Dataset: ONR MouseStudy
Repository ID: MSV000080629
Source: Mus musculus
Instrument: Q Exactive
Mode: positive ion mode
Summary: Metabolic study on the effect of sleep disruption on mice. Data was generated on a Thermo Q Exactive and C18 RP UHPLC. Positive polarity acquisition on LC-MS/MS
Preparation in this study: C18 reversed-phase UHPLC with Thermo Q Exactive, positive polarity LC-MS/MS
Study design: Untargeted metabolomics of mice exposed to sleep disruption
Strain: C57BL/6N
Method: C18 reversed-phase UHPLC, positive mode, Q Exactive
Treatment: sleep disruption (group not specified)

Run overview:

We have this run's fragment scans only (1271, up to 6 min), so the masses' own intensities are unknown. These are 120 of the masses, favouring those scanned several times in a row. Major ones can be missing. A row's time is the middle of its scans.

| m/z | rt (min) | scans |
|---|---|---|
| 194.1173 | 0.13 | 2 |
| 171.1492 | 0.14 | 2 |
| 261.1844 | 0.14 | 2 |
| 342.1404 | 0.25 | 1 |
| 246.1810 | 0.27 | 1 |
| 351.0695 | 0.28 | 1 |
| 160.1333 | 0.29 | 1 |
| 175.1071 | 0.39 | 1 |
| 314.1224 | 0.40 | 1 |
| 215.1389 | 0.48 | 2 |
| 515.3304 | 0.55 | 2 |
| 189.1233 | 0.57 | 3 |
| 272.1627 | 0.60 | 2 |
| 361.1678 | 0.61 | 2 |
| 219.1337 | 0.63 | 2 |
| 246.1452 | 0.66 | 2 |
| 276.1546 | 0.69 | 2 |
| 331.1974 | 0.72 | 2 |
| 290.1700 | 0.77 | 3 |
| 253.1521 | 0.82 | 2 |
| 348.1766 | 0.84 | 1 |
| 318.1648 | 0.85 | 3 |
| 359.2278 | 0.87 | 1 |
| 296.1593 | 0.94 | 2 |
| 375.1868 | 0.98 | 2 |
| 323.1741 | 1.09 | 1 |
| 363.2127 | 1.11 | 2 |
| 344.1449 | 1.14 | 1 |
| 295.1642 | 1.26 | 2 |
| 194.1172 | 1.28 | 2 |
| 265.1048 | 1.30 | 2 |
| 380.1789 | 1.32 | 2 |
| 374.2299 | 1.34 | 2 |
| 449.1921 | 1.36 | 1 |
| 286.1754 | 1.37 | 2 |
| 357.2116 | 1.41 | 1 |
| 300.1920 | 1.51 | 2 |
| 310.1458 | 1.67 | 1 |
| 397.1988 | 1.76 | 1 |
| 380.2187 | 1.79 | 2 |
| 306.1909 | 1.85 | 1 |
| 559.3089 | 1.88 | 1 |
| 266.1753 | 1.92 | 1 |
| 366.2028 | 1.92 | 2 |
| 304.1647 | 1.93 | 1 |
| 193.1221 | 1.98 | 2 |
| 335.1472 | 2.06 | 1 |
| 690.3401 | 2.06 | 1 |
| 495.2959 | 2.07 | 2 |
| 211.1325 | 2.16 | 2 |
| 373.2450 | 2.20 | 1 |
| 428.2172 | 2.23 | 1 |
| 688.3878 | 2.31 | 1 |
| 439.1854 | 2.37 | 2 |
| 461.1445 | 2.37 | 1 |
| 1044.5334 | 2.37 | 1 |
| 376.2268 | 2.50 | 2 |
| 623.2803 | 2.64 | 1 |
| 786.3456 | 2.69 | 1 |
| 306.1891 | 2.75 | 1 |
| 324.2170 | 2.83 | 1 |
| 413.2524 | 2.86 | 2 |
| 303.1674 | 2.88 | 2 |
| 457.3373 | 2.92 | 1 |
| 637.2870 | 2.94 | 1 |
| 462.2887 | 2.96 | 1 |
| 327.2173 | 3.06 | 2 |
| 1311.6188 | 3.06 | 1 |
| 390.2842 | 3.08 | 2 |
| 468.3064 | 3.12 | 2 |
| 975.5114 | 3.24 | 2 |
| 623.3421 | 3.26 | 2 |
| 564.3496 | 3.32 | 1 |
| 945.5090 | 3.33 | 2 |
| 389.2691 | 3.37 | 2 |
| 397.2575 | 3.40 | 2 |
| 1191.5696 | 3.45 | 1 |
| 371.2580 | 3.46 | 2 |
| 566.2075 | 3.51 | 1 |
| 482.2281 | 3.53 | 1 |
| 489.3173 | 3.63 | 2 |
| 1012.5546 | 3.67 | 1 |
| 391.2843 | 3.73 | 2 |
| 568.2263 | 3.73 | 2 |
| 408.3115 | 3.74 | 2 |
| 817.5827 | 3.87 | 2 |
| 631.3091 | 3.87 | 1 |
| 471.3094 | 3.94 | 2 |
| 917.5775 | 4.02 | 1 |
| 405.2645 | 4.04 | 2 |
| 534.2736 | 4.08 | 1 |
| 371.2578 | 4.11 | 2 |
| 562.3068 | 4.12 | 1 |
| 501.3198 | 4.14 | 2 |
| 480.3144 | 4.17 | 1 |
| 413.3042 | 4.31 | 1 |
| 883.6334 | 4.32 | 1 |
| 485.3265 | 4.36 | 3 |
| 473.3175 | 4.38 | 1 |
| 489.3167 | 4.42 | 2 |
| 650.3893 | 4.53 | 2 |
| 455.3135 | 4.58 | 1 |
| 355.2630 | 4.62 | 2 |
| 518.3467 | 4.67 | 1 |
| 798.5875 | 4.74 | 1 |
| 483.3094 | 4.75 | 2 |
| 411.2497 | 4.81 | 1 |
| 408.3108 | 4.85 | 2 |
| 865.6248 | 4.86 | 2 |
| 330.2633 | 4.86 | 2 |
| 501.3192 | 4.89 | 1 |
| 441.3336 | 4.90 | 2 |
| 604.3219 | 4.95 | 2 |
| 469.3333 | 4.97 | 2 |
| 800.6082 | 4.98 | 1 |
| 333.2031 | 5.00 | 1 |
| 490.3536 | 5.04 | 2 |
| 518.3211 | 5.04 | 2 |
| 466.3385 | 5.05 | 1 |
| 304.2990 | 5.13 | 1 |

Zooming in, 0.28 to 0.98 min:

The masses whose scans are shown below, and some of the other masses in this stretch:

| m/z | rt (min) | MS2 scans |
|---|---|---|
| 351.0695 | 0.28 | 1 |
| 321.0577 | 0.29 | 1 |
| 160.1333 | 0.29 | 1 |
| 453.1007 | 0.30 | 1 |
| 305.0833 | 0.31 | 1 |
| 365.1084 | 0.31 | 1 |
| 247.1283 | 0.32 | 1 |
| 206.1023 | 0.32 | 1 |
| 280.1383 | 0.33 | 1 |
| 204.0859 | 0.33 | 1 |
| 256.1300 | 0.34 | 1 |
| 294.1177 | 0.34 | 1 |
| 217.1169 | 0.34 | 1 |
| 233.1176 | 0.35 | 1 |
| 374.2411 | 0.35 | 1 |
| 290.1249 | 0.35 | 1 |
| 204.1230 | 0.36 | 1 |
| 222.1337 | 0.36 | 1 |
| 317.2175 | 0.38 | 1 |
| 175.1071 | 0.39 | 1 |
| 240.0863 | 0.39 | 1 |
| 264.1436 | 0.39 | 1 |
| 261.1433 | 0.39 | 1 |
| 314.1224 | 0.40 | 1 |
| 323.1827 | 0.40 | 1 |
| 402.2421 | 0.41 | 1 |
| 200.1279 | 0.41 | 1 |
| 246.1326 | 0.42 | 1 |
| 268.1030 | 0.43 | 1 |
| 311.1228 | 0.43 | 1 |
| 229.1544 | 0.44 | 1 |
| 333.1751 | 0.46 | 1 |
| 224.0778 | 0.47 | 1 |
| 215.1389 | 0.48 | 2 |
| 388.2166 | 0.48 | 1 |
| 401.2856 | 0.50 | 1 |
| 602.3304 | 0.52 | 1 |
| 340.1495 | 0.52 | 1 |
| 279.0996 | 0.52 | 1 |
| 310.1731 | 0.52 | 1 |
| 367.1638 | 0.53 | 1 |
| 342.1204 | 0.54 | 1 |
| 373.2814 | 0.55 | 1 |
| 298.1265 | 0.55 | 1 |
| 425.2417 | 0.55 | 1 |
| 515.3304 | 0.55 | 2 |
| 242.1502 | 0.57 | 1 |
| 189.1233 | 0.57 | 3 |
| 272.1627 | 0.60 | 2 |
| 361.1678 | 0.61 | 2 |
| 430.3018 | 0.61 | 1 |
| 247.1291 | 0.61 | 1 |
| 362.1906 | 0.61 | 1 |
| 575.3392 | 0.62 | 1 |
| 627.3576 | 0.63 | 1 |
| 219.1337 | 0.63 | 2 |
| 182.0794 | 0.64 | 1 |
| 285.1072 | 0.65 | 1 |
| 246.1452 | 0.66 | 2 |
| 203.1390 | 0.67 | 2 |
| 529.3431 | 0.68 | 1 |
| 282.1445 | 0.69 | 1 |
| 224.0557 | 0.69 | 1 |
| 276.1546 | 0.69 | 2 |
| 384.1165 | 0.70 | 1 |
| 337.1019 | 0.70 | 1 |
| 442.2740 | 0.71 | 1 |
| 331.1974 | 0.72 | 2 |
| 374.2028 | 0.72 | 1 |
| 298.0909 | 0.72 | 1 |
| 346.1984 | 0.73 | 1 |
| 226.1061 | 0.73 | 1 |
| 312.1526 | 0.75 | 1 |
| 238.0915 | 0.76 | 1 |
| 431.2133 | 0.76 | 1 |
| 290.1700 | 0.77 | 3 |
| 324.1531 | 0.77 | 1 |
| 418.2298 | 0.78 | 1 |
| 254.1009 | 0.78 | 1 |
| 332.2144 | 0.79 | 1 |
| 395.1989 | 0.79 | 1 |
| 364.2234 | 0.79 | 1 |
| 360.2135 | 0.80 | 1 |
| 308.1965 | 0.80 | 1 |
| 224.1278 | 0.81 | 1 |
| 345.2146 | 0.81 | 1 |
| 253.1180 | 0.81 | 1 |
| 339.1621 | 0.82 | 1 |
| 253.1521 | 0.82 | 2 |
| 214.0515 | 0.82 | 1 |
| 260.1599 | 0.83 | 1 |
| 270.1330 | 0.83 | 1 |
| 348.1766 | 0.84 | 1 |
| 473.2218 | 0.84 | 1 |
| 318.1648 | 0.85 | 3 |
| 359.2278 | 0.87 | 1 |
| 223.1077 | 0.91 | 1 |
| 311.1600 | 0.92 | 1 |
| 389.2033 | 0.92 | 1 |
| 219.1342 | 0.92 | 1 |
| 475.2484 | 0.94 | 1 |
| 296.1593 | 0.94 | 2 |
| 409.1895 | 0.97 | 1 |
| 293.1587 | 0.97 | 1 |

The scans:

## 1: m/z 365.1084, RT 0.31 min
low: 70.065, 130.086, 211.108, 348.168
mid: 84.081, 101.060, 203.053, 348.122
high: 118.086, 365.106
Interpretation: Fragments with one fitting formula: 118.086 C5H12NO2+, 84.081 C5H10N+, 70.065 C4H8N+. Possible markers: 84.081 (lysine or pipecolate immonium). Candidate ion formulas, none certain: C15H17N4O7+ 0.24.

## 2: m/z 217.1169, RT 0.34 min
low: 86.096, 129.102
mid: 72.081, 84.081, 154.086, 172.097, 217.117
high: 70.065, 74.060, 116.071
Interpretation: Likely formula C9H16N2O4 ([M+H]+, ion C9H17N2O4+). Likely class: Carboxylic acids and derivatives.
Assigned peaks: m/z 70.065 C4H8N+ | m/z 72.081 C4H10N+ | m/z 74.060 C3H8NO+ | m/z 84.081 C5H10N+ | m/z 86.096 C5H12N+ | m/z 116.071 C5H10NO2+ | m/z 129.102 C6H13N2O+ | m/z 154.086 C8H12NO2+ | m/z 172.097 C8H14NO3+ | m/z 217.117 precursor
Candidates for C9H16N2O4 [M+H]+, with the chance of each: H-thr-pro-oh, CC(O)C(N)C(=O)N1CCCC1C(=O)O (0.46) | something else (0.54)

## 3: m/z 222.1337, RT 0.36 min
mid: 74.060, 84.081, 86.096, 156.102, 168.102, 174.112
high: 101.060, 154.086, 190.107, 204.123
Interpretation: Best ion formula, uncertain: C9H20NO5+.
Assigned peaks: m/z 74.060 C3H8NO+ | m/z 84.081 C5H10N+ | m/z 86.096 C5H12N+ | m/z 101.060 C5H9O2+ | m/z 154.086 C8H12NO2+ | m/z 156.102 C8H14NO2+ | m/z 168.102 C9H14NO2+ | m/z 174.112 C8H16NO3+ | m/z 190.107 C8H16NO4+ | m/z 204.123 C9H18NO4+

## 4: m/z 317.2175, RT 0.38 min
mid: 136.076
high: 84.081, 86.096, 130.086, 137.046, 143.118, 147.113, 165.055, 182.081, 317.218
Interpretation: Likely formula C14H28N4O4 ([M+H]+, ion C14H29N4O4+). Likely class: Polypeptides.
Assigned peaks: m/z 84.081 C5H10N+ | m/z 86.096 C5H12N+ | m/z 130.086 C6H12NO2+ | m/z 136.076 C8H10NO+ | m/z 137.046 C5H5N4O+ | m/z 143.118 C7H15N2O+ | m/z 147.113 C6H15N2O2+ | m/z 165.055 C9H9O3+ | m/z 317.218 precursor
Candidates for C14H28N4O4 [M+H]+, with the chance of each: glycylisoleucyllysine, CCC(C)C(NC(=O)CN)C(=O)NC(CCCCN)C(=O)O (0.06) | leucylglycyllysine, CC(C)CC(N)C(=O)NCC(=O)NC(CCCCN)C(=O)O (0.03) | isoleucylglycyllysine, CCC(C)C(N)C(=O)NCC(=O)NC(CCCCN)C(=O)O (0.03) | something else (0.88)

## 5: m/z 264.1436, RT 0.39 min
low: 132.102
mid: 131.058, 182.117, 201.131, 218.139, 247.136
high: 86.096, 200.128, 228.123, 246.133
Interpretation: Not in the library, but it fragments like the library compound (CC(C)(C)C(N)C(=O)OCC(=O)C(O)C(O)C(O)CO) offset by -30.0106 = -CH2O. That gives C11H21NO6 ([M+H]+). The link is tentative.
Assigned peaks: m/z 86.096 C5H12N+ | m/z 132.102 C6H14NO2+ | m/z 182.117 C10H16NO2+ | m/z 200.128 C10H18NO3+ | m/z 218.139 C10H20NO4+ | m/z 228.123 C11H18NO4+ | m/z 246.133 C11H20NO5+

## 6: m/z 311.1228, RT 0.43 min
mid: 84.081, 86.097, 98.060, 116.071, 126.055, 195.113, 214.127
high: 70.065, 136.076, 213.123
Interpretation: Likely formula C14H18N2O6 ([M+H]+, ion C14H19N2O6+).
Assigned peaks: m/z 70.065 C4H8N+ | m/z 84.081 C5H10N+ | m/z 86.097 C5H12N+ | m/z 98.060 C5H8NO+ | m/z 116.071 C5H10NO2+ | m/z 126.055 C6H8NO2+ | m/z 136.076 C8H10NO+ | m/z 195.113 C10H15N2O2+ | m/z 213.123 C10H17N2O3+
Candidates for C14H18N2O6 [M+H]+, with the chance of each: tyrosylglutamic acid, NC(Cc1ccc(O)cc1)C(=O)NC(CCC(=O)O)C(=O)O (0.49) | something else (0.51)

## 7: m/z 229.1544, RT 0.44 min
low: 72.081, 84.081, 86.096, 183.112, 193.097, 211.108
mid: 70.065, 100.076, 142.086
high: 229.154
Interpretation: Ion formula C11H21N2O3+; adduct and structure open.
Assigned peaks: m/z 70.065 C4H8N+ | m/z 72.081 C4H10N+ | m/z 84.081 C5H10N+ | m/z 86.096 C5H12N+ | m/z 100.076 C5H10NO+ | m/z 142.086 C7H12NO2+ | m/z 183.112 C9H15N2O2+ | m/z 229.154 precursor

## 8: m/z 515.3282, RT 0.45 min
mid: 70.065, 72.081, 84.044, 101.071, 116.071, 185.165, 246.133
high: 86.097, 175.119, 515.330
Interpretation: Likely formula C22H42N8O6 ([M+H]+, ion C22H43N8O6+).
Assigned peaks: m/z 70.065 C4H8N+ | m/z 72.081 C4H10N+ | m/z 84.044 C4H6NO+ | m/z 86.097 C5H12N+ | m/z 101.071 C4H9N2O+ | m/z 116.071 C5H10NO2+ | m/z 175.119 C6H15N4O2+ | m/z 185.165 C10H21N2O+ | m/z 246.133 C11H20NO5+ | m/z 515.330 precursor

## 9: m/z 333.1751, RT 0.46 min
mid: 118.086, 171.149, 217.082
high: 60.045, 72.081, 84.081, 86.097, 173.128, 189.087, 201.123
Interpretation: Likely formula C13H24N4O6 ([M+H]+, ion C13H25N4O6+).
Assigned peaks: m/z 60.045 C2H6NO+ | m/z 72.081 C4H10N+ | m/z 84.081 C5H10N+ | m/z 86.097 C5H12N+ | m/z 118.086 C5H12NO2+ | m/z 171.149 C9H19N2O+ | m/z 173.128 C8H17N2O2+ | m/z 189.087 C7H13N2O4+ | m/z 201.123 C9H17N2O3+ | m/z 217.082 C8H13N2O5+

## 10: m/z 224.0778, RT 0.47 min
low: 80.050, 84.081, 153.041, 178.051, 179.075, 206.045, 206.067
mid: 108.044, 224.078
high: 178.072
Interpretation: Likely formula C8H9N5O3 ([M+H]+, ion C8H10N5O3+).
Assigned peaks: m/z 108.044 C6H6NO+ | m/z 178.072 C7H8N5O+ | m/z 224.078 precursor
Candidates for C8H9N5O3 [M+H]+, with the chance of each: 2-[(6-oxo-1,7-dihydropurin-2-yl)amino]propanoic acid, CC(Nc1nc2nc[nH]c2c(=O)[nH]1)C(=O)O (0.43) | N2-Carboxyethyl-guanine, O=C(O)CCNc1nc2nc[nH]c2c(=O)[nH]1 (0.24) | something else (0.33)

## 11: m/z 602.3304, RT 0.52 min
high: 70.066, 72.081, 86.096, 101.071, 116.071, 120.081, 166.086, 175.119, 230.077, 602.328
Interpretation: Fragments with one fitting formula: 120.081 C8H10N+, 116.071 C5H10NO2+, 101.071 C4H9N2O+, 86.096 C5H12N+, 72.081 C4H10N+, 70.066 C4H8N+. Possible markers: 120.081 (phenylalanine immonium), 86.096 (leucine or isoleucine immonium), 70.066 (proline immonium).

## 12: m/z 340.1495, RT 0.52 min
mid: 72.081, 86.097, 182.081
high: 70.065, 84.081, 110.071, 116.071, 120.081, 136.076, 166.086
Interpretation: Likely formula C15H21N3O6 ([M+H]+, ion C15H22N3O6+).
Assigned peaks: m/z 70.065 C4H8N+ | m/z 72.081 C4H10N+ | m/z 84.081 C5H10N+ | m/z 86.097 C5H12N+ | m/z 110.071 C5H8N3+ | m/z 116.071 C5H10NO2+ | m/z 120.081 C8H10N+ | m/z 136.076 C8H10NO+ | m/z 166.086 C9H12NO2+ | m/z 182.081 C9H12NO3+

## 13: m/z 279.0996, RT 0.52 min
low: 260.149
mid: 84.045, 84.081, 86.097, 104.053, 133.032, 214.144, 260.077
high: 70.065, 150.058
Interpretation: Best structure, with high confidence: gamma-Glutamylmethionine, CSCCC(NC(=O)CCC(N)C(=O)O)C(=O)O (C10H18N2O5S, [M+H]+).
Assigned peaks: m/z 70.065 C4H8N+ | m/z 84.045 C4H6NO+ | m/z 84.081 C5H10N+ | m/z 86.097 C5H12N+ | m/z 104.053 C4H10NS+ | m/z 133.032 C5H9O2S+ (*C(CCSC)C(=O)O) | m/z 150.058 C5H12NO2S+ (*NC(CCSC)C(=O)O)
Candidates for C10H18N2O5S [M+H]+, with the chance of each: gamma-Glutamylmethionine, CSCCC(NC(=O)CCC(N)C(=O)O)C(=O)O (0.92) | something else (0.08)

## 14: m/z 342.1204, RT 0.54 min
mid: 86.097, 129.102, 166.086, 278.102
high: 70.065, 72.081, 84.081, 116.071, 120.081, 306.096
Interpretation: Fragments with one fitting formula: 120.081 C8H10N+, 116.071 C5H10NO2+, 86.097 C5H12N+, 84.081 C5H10N+, 72.081 C4H10N+, 70.065 C4H8N+. Possible markers: 120.081 (phenylalanine immonium), 86.097 (leucine or isoleucine immonium), 84.081 (lysine or pipecolate immonium). Candidate ion formulas, none certain: C15H21ClN3O4+ 0.12.

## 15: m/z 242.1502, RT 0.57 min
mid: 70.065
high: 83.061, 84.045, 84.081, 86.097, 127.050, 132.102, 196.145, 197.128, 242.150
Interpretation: Ion formula C11H20N3O3+; adduct and structure open.
Assigned peaks: m/z 70.065 C4H8N+ | m/z 83.061 C4H7N2+ | m/z 84.045 C4H6NO+ | m/z 84.081 C5H10N+ | m/z 86.097 C5H12N+ | m/z 127.050 C5H7N2O2+ | m/z 132.102 C6H14NO2+ | m/z 196.145 C10H18N3O+ | m/z 197.128 C10H17N2O2+ | m/z 242.150 precursor

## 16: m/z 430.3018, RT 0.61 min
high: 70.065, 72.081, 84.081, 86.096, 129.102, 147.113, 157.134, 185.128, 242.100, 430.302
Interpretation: [M+H]+ of C20H39N5O5; a weak lead is CCC(C)C(N)C(=O)NC(C(=O)NC(C)C(=O)NC(CCCCN)C(=O)O)C(C)C or something close to it.
Assigned peaks: m/z 70.065 C4H8N+ | m/z 72.081 C4H10N+ | m/z 84.081 C5H10N+ | m/z 86.096 C5H12N+ | m/z 129.102 C6H13N2O+ | m/z 147.113 C6H15N2O2+ | m/z 157.134 C8H17N2O+ | m/z 185.128 C9H17N2O2+ | m/z 242.100 C9H14N4O4+• | m/z 430.302 precursor

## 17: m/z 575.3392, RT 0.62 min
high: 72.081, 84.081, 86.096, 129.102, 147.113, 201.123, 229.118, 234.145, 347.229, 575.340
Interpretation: Likely formula C25H46N6O9 ([M+H]+, ion C25H47N6O9+). Likely class: Carboxylic acids and derivatives.
Assigned peaks: m/z 72.081 C4H10N+ | m/z 84.081 C5H10N+ | m/z 86.096 C5H12N+ | m/z 129.102 C6H13N2O+ | m/z 147.113 C6H15N2O2+ | m/z 201.123 C9H17N2O3+ | m/z 229.118 C10H17N2O4+ | m/z 234.145 C9H20N3O4+ | m/z 347.229 C15H31N4O5+ | m/z 575.340 precursor
Candidates for C25H46N6O9 [M+H]+, with the chance of each: CCC(C)C(NC(=O)C(CCC(=O)O)NC(=O)C(N)C(C)C)C(=O)NC(CO)C(=O)NC(CCCCN)C(=O)O (in silico) (0.13) | something else (0.87)

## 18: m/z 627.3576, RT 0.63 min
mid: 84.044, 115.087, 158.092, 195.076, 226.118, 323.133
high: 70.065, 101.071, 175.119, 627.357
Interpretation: Likely formula C26H46N10O8 ([M+H]+, ion C26H47N10O8+).
Assigned peaks: m/z 70.065 C4H8N+ | m/z 84.044 C4H6NO+ | m/z 101.071 C4H9N2O+ | m/z 115.087 C5H11N2O+ | m/z 158.092 C6H12N3O2+ | m/z 175.119 C6H15N4O2+ | m/z 195.076 C9H11N2O3+ | m/z 226.118 C10H16N3O3+ | m/z 627.357 precursor

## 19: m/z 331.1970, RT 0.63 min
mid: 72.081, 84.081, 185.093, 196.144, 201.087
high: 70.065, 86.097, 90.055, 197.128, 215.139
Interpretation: Likely formula C14H26N4O5 ([M+H]+, ion C14H27N4O5+).
Assigned peaks: m/z 70.065 C4H8N+ | m/z 72.081 C4H10N+ | m/z 84.081 C5H10N+ | m/z 86.097 C5H12N+ | m/z 90.055 C3H8NO2+ | m/z 185.093 C8H13N2O3+ | m/z 196.144 C10H18N3O+ | m/z 197.128 C10H17N2O2+ | m/z 201.087 C8H13N2O4+ | m/z 215.139 C10H19N2O3+
Candidates for C14H26N4O5 [M+H]+, with the chance of each: Gln-Leu-Ala, CC(C)CC(NC(=O)C(N)CCC(N)=O)C(=O)NC(C)C(=O)O (0.23) | Gln-Ile-Ala, CCC(C)C(NC(=O)C(N)CCC(N)=O)C(=O)NC(C)C(=O)O (0.03) | something else (0.74)

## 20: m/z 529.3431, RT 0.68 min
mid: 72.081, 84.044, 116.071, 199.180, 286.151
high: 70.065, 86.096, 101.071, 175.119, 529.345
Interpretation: Likely formula C23H44N8O6 ([M+H]+, ion C23H45N8O6+).
Assigned peaks: m/z 70.065 C4H8N+ | m/z 72.081 C4H10N+ | m/z 84.044 C4H6NO+ | m/z 86.096 C5H12N+ | m/z 101.071 C4H9N2O+ | m/z 116.071 C5H10NO2+ | m/z 175.119 C6H15N4O2+ | m/z 199.180 C11H23N2O+ | m/z 286.151 C11H20N5O4+ | m/z 529.345 precursor

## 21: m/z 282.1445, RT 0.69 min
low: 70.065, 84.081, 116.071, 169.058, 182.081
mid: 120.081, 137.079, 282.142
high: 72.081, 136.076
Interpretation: Likely formula C13H19N3O4 ([M+H]+, ion C13H20N3O4+).
Assigned peaks: m/z 70.065 C4H8N+ | m/z 72.081 C4H10N+ | m/z 84.081 C5H10N+ | m/z 116.071 C5H10NO2+ | m/z 120.081 C8H10N+ | m/z 136.076 C8H10NO+ | m/z 182.081 C9H12NO3+ | m/z 282.142 precursor
Candidates for C13H19N3O4 [M+H]+, with the chance of each: CC(O)C(NC(=O)C(N)Cc1ccc(O)cc1)C(N)=O (in silico) (0.06) | NCCC(N)C(=O)NC(Cc1ccc(O)cc1)C(=O)O (in silico) (0.06) | NCCC(NC(=O)C(N)Cc1ccc(O)cc1)C(=O)O (in silico) (0.03) | something else (0.85)

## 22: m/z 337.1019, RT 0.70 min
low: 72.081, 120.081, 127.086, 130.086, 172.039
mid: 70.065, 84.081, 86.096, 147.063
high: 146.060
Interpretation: Fragments with one fitting formula: 120.081 C8H10N+, 86.096 C5H12N+, 84.081 C5H10N+, 72.081 C4H10N+, 70.065 C4H8N+. Possible markers: 70.065 (proline immonium). Candidate ion formulas, none certain: C15H17N2O7+ 0.28.

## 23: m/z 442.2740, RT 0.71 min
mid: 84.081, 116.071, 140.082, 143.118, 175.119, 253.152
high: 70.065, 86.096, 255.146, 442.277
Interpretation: Likely formula C19H35N7O5 ([M+H]+, ion C19H36N7O5+).
Assigned peaks: m/z 70.065 C4H8N+ | m/z 84.081 C5H10N+ | m/z 86.096 C5H12N+ | m/z 116.071 C5H10NO2+ | m/z 140.082 C6H10N3O+ | m/z 143.118 C7H15N2O+ | m/z 175.119 C6H15N4O2+ | m/z 253.152 C8H21N4O5+ | m/z 442.277 precursor

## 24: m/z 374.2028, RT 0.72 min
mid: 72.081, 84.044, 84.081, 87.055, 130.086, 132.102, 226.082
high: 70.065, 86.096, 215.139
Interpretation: Likely formula C15H27N5O6 ([M+H]+, ion C15H28N5O6+).
Assigned peaks: m/z 70.065 C4H8N+ | m/z 72.081 C4H10N+ | m/z 84.044 C4H6NO+ | m/z 84.081 C5H10N+ | m/z 86.096 C5H12N+ | m/z 87.055 C3H7N2O+ | m/z 130.086 C6H12NO2+ | m/z 132.102 C6H14NO2+ | m/z 215.139 C10H19N2O3+ | m/z 226.082 C9H12N3O4+

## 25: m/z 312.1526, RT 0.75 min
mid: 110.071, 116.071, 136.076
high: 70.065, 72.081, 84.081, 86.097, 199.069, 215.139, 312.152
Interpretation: Likely formula C12H23N3O5 ([M+Na]+, ion C12H23N3NaO5+). This ion alone may not settle the call.
Assigned peaks: m/z 70.065 C4H8N+ | m/z 72.081 C4H10N+ | m/z 84.081 C5H10N+ | m/z 86.097 C5H12N+ | m/z 110.071 C5H8N3+ | m/z 116.071 C5H10NO2+ | m/z 136.076 C8H10NO+ | m/z 199.069 C6H12N2NaO4+ | m/z 215.139 C10H19N2O3+ | m/z 312.152 precursor

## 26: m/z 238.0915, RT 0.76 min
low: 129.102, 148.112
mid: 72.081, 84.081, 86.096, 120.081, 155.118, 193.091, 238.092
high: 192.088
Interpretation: Fragments with one fitting formula: 120.081 C8H10N+, 86.096 C5H12N+, 84.081 C5H10N+, 72.081 C4H10N+. Candidate ion formulas, none certain: C9H20NO2S2+ 0.27.

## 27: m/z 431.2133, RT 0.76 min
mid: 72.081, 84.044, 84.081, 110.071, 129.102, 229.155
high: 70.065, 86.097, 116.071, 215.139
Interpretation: Fragments with one fitting formula: 129.102 C6H13N2O+, 116.071 C5H10NO2+, 86.097 C5H12N+, 84.081 C5H10N+, 84.044 C4H6NO+, 72.081 C4H10N+, 70.065 C4H8N+. Possible markers: 86.097 (leucine or isoleucine immonium), 84.081 (lysine or pipecolate immonium), 84.044 (glutamate or glutamine fragment). Candidate ion formulas, none certain: C18H31N4O8+ 0.20.

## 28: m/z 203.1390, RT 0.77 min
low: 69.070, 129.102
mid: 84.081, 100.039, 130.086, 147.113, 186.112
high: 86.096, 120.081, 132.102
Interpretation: Likely formula C9H18N2O3 ([M+H]+, ion C9H19N2O3+).
Assigned peaks: m/z 69.070 C5H9+ | m/z 84.081 C5H10N+ | m/z 86.096 C5H12N+ | m/z 100.039 C4H6NO2+ | m/z 120.081 C8H10N+ | m/z 129.102 C6H13N2O+ | m/z 130.086 C6H12NO2+ | m/z 132.102 C6H14NO2+ | m/z 147.113 C6H15N2O2+ | m/z 186.112 C9H16NO3+
Candidates for C9H18N2O3 [M+H]+, with the chance of each: 2-(3-aminopropanoylamino)-3-methylpentanoic acid, CCC(C)C(NC(=O)CCN)C(=O)O (0.10) | something else (0.90)

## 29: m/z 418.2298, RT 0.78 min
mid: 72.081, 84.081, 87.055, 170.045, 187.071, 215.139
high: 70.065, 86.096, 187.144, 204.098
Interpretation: Likely formula C17H31N5O7 ([M+H]+, ion C17H32N5O7+).
Assigned peaks: m/z 70.065 C4H8N+ | m/z 72.081 C4H10N+ | m/z 84.081 C5H10N+ | m/z 86.096 C5H12N+ | m/z 87.055 C3H7N2O+ | m/z 170.045 C7H8NO4+ | m/z 187.071 C7H11N2O4+ | m/z 187.144 C9H19N2O2+ | m/z 204.098 C7H14N3O4+ | m/z 215.139 C10H19N2O3+
Candidates for C17H31N5O7 [M+H]+, with the chance of each: CC(C)CC(NC(=O)C(N)C(C)O)C(=O)NC(CC(N)=O)C(=O)NC(C)C(=O)O (in silico) (0.10) | CCC(C)C(NC(=O)C(N)C(C)O)C(=O)NC(CC(N)=O)C(=O)NC(C)C(=O)O (in silico) (0.04) | something else (0.86)

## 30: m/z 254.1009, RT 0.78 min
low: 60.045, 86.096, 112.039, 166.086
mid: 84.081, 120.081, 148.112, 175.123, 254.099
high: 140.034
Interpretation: Likely formula C12H15NO5 ([M+H]+, ion C12H16NO5+).
Assigned peaks: m/z 84.081 C5H10N+ | m/z 86.096 C5H12N+ | m/z 112.039 C5H6NO2+ | m/z 120.081 C8H10N+ | m/z 140.034 C6H6NO3+ | m/z 148.112 C10H14N+ | m/z 166.086 C9H12NO2+ | m/z 254.099 precursor

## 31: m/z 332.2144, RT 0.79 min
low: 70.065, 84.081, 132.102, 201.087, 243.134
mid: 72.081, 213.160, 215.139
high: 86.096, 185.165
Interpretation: Fragments with one fitting formula: 86.096 C5H12N+, 84.081 C5H10N+, 72.081 C4H10N+, 70.065 C4H8N+. Possible markers: 86.096 (leucine or isoleucine immonium).

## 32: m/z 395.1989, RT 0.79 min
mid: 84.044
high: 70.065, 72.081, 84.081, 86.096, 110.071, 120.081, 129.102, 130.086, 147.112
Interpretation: Fragments with one fitting formula: 147.112 C6H15N2O2+, 120.081 C8H10N+, 86.096 C5H12N+, 84.081 C5H10N+, 84.044 C4H6NO+, 72.081 C4H10N+, 70.065 C4H8N+. Possible markers: 120.081 (phenylalanine immonium), 86.096 (leucine or isoleucine immonium), 84.081 (lysine or pipecolate immonium).

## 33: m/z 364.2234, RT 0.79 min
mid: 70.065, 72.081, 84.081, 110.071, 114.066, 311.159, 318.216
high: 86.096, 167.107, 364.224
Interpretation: Best ion formula, uncertain: C19H30N3O4+. This scan alone may not settle the call.
Assigned peaks: m/z 70.065 C4H8N+ | m/z 72.081 C4H10N+ | m/z 84.081 C5H10N+ | m/z 86.096 C5H12N+ | m/z 110.071 C5H8N3+ | m/z 114.066 C4H8N3O+ | m/z 167.107 C10H15O2+ | m/z 318.216 C18H28N3O2+ | m/z 364.224 precursor

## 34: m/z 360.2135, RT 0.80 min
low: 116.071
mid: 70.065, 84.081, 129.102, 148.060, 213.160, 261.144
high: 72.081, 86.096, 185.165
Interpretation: [M+H]+ of C16H29N3O6; a weak lead is Leu-Val-Glu, CC(C)CC(N)C(=O)NC(C(=O)NC(CCC(=O)O)C(=O)O)C(C)C or something close to it.
Assigned peaks: m/z 70.065 C4H8N+ | m/z 72.081 C4H10N+ | m/z 84.081 C5H10N+ | m/z 86.096 C5H12N+ | m/z 116.071 C5H10NO2+ | m/z 129.102 C6H13N2O+ | m/z 148.060 C5H10NO4+ | m/z 185.165 C10H21N2O+ | m/z 213.160 C11H21N2O2+ | m/z 261.144 C11H21N2O5+
Candidates for C16H29N3O6 [M+H]+, with the chance of each: Leu-Val-Glu, CC(C)CC(N)C(=O)NC(C(=O)NC(CCC(=O)O)C(=O)O)C(C)C (0.08) | Val-Leu-Glu, CC(C)CC(NC(=O)C(N)C(C)C)C(=O)NC(CCC(=O)O)C(=O)O (0.06) | something else (0.86)

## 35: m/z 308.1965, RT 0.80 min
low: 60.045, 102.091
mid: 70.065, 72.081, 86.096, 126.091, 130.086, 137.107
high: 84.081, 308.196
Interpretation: Ion formula C16H26N3O3+; adduct and structure open. Likely class: Carboxylic acids and derivatives.
Assigned peaks: m/z 60.045 C2H6NO+ | m/z 70.065 C4H8N+ | m/z 72.081 C4H10N+ | m/z 84.081 C5H10N+ | m/z 86.096 C5H12N+ | m/z 102.091 C5H12NO+ | m/z 126.091 C7H12NO+ | m/z 130.086 C6H12NO2+ | m/z 137.107 C8H13N2+ | m/z 308.196 precursor
Candidates for C16H25N3O3 [M+H]+, with the chance of each: CC(=O)NC(CCCCn1c(C)nc2c1CCCC2)C(=O)O (in silico) (0.09) | CC(=O)NC(CCCCn1ccnc1C1CCCC1)C(=O)O (in silico) (0.04) | something else (0.87)

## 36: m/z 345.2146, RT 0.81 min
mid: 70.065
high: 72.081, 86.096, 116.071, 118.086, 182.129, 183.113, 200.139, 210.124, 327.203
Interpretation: [M+H]+ of C15H28N4O5; a weak lead is Gln-Val-Val, CC(C)C(NC(=O)C(NC(=O)C(N)CCC(N)=O)C(C)C)C(=O)O or something close to it.
Assigned peaks: m/z 70.065 C4H8N+ | m/z 72.081 C4H10N+ | m/z 86.096 C5H12N+ | m/z 116.071 C5H10NO2+ | m/z 118.086 C5H12NO2+ | m/z 182.129 C9H16N3O+ | m/z 183.113 C9H15N2O2+ | m/z 200.139 C9H18N3O2+ | m/z 210.124 C10H16N3O2+ | m/z 327.203 C15H27N4O4+
Candidates for C15H28N4O5 [M+H]+, with the chance of each: Gln-Val-Val, CC(C)C(NC(=O)C(NC(=O)C(N)CCC(N)=O)C(C)C)C(=O)O (0.39) | something else (0.61)

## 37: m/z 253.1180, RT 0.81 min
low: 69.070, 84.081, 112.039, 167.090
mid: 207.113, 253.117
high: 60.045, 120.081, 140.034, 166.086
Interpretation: [M+H]+ of C12H16N2O4; probably Ser-phe, NC(CO)C(=O)NC(Cc1ccccc1)C(=O)O or a near isomer.
Assigned peaks: m/z 60.045 C2H6NO+ | m/z 69.070 C5H9+ | m/z 84.081 C5H10N+ | m/z 112.039 C5H6NO2+ | m/z 120.081 C8H10N+ | m/z 140.034 C6H6NO3+ | m/z 166.086 C9H12NO2+ | m/z 207.113 C11H15N2O2+ | m/z 253.117 precursor

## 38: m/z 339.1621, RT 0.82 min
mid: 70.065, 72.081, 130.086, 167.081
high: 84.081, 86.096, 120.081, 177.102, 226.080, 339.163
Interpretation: Likely formula C13H24N4O5 ([M+Na]+, ion C13H24N4NaO5+).
Assigned peaks: m/z 70.065 C4H8N+ | m/z 72.081 C4H10N+ | m/z 84.081 C5H10N+ | m/z 86.096 C5H12N+ | m/z 120.081 C8H10N+ | m/z 130.086 C6H12NO2+ | m/z 167.081 C8H11N2O2+ | m/z 177.102 C10H13N2O+ | m/z 226.080 C7H13N3NaO4+ | m/z 339.163 precursor

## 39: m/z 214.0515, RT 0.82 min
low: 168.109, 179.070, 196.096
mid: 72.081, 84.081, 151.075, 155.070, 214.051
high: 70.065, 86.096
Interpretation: Fragments with one fitting formula: 84.081 C5H10N+, 72.081 C4H10N+. Possible markers: 84.081 (lysine or pipecolate immonium).

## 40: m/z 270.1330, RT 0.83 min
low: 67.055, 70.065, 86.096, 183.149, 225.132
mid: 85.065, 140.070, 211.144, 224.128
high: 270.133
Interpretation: Ion formula C13H20NO5+; adduct and structure open. This ion alone may not settle the call.
Assigned peaks: m/z 67.055 C5H7+ | m/z 70.065 C4H8N+ | m/z 85.065 C5H9O+ | m/z 86.096 C5H12N+ | m/z 140.070 C7H10NO2+ | m/z 224.128 C12H18NO3+ | m/z 270.133 precursor

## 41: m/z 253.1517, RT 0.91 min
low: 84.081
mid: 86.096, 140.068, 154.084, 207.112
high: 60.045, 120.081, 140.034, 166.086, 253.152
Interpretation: Best ion formula, uncertain: C11H22N2NaO3+.
Assigned peaks: m/z 60.045 C2H6NO+ | m/z 84.081 C5H10N+ | m/z 86.096 C5H12N+ | m/z 120.081 C8H10N+ | m/z 140.068 C5H11NNaO2+ | m/z 154.084 C6H13NNaO2+ | m/z 166.086 C9H12NO2+ | m/z 253.152 precursor

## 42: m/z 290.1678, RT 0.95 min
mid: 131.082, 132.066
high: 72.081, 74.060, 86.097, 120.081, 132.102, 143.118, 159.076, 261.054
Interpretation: This mass peaks at the same time as that of scan 25, and the two masses fit one molecule, C12H23N3O5, as [M+Na]+ there and [M+H]+ here. Going by this scan only: Fragments with one fitting formula: 120.081 C8H10N+, 86.097 C5H12N+, 74.060 C3H8NO+, 72.081 C4H10N+. Possible markers: 120.081 (phenylalanine immonium), 86.097 (leucine or isoleucine immonium).

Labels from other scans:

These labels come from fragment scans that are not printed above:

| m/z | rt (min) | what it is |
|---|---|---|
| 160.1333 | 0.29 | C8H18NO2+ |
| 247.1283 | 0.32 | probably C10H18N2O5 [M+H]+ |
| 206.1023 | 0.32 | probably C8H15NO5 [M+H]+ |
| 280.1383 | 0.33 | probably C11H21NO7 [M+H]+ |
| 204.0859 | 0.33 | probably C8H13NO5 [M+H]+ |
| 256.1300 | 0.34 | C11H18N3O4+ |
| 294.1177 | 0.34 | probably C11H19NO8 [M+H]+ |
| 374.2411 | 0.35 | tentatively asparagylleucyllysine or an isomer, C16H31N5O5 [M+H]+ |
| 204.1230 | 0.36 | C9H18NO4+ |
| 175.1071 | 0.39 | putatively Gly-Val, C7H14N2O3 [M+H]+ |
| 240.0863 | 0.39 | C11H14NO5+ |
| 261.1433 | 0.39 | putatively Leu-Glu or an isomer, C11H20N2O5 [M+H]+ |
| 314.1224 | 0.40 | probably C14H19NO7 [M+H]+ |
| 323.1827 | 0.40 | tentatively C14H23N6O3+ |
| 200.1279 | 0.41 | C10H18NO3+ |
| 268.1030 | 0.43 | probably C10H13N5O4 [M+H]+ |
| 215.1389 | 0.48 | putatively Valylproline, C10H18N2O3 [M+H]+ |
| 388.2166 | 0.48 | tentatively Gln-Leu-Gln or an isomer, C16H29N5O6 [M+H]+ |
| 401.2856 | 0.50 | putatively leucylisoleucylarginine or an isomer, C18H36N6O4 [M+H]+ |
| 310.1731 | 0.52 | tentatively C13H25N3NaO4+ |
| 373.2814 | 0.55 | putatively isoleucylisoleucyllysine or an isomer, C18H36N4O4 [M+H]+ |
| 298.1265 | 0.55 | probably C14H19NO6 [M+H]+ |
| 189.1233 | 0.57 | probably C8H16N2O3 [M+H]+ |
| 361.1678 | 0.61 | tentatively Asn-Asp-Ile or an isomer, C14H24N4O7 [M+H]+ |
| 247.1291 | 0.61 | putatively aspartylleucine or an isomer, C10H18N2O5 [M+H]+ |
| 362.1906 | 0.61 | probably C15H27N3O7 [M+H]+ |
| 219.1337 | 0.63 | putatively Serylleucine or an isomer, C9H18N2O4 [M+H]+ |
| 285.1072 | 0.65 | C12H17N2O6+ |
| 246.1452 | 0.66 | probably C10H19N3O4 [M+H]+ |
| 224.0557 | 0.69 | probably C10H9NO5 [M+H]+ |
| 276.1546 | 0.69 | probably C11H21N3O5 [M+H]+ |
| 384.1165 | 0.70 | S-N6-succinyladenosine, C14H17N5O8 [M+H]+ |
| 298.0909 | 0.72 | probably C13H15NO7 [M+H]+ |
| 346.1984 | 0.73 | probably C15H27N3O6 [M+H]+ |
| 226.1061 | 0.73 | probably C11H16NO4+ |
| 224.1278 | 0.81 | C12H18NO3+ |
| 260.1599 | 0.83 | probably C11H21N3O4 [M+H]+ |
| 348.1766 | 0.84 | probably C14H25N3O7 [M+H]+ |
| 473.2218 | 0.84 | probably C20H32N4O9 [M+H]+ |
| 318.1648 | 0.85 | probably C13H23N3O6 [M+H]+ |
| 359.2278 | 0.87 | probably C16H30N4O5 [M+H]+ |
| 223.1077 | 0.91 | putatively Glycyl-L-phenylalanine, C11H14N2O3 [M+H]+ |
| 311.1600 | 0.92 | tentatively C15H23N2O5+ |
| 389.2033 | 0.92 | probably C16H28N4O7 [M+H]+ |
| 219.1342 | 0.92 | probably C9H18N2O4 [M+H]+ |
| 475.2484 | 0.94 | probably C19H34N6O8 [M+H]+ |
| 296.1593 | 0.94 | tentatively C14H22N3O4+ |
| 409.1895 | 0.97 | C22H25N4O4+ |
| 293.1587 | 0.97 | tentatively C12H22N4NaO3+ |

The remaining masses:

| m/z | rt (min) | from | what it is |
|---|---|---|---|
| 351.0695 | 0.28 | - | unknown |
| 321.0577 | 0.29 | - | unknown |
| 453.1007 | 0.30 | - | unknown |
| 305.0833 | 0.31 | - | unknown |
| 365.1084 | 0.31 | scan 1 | unknown |
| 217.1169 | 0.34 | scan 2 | probably C9H16N2O4 [M+H]+ |
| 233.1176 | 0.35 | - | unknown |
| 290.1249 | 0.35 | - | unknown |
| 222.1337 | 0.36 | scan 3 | tentatively C9H20NO5+ |
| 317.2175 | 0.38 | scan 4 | probably C14H28N4O4 [M+H]+ |
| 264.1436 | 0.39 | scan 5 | probably C11H21NO6 [M+H]+ |
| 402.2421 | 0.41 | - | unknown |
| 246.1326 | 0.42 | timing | probably [M+H-H2O]+ of the molecule that gives 264.1436 (C11H21NO6) |
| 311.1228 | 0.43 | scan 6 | probably C14H18N2O6 [M+H]+ |
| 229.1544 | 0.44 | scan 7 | C11H21N2O3+ |
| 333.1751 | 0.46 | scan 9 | probably C13H24N4O6 [M+H]+ |
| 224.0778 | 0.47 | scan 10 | probably C8H9N5O3 [M+H]+ |
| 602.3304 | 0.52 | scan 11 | unknown |
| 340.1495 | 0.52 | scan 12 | probably C15H21N3O6 [M+H]+ |
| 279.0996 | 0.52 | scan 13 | gamma-Glutamylmethionine, C10H18N2O5S [M+H]+ |
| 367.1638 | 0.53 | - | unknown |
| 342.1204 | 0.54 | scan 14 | unknown |
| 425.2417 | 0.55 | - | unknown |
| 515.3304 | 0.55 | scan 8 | probably C22H42N8O6 [M+H]+ |
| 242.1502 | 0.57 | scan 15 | C11H20N3O3+ |
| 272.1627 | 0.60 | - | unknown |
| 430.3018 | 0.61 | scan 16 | tentatively CCC(C)C(N)C(=O)NC(C(=O)NC(C)C(=O)NC(CCCCN)C(=O)O)C(C)C or an isomer, C20H39N5O5 [M+H]+ |
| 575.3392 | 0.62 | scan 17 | probably C25H46N6O9 [M+H]+ |
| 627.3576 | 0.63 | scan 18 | probably C26H46N10O8 [M+H]+ |
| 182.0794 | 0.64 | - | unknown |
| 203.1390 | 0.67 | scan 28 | probably C9H18N2O3 [M+H]+ |
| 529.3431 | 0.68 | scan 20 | probably C23H44N8O6 [M+H]+ |
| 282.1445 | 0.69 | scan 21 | probably C13H19N3O4 [M+H]+ |
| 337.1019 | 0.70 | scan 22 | unknown |
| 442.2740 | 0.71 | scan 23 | probably C19H35N7O5 [M+H]+ |
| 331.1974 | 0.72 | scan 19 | probably C14H26N4O5 [M+H]+ |
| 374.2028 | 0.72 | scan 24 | probably C15H27N5O6 [M+H]+ |
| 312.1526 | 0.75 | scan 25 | probably C12H23N3O5 [M+Na]+ |
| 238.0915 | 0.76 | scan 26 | unknown |
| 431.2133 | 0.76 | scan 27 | unknown |
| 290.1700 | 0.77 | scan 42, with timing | probably [M+H]+ of the molecule that gives 312.1526 (C12H23N3O5) |
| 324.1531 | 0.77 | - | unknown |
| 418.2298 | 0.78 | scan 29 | probably C17H31N5O7 [M+H]+ |
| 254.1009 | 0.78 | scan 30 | probably C12H15NO5 [M+H]+ |
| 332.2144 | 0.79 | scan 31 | unknown |
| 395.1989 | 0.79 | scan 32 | unknown |
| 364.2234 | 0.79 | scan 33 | tentatively C19H30N3O4+ |
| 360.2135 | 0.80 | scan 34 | tentatively Leu-Val-Glu or an isomer, C16H29N3O6 [M+H]+ |
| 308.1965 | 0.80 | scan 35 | C16H26N3O3+ |
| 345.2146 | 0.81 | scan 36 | tentatively Gln-Val-Val or an isomer, C15H28N4O5 [M+H]+ |
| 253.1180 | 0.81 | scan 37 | likely Ser-phe or an isomer, C12H16N2O4 [M+H]+ |
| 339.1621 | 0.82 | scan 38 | probably C13H24N4O5 [M+Na]+ |
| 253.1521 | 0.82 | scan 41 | tentatively C11H22N2NaO3+ |
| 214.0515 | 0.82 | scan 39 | unknown |
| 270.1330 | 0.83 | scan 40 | probably C13H20NO5+ |

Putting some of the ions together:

- At 0.39 min, 2 masses probably come from one molecule, C11H21NO6: 264.1436 [M+H]+ and 246.1326 [M+H-H2O]+.
- At 0.75 min, 2 masses probably come from one molecule, C12H23N3O5: 312.1526 [M+Na]+ and 290.1700 [M+H]+.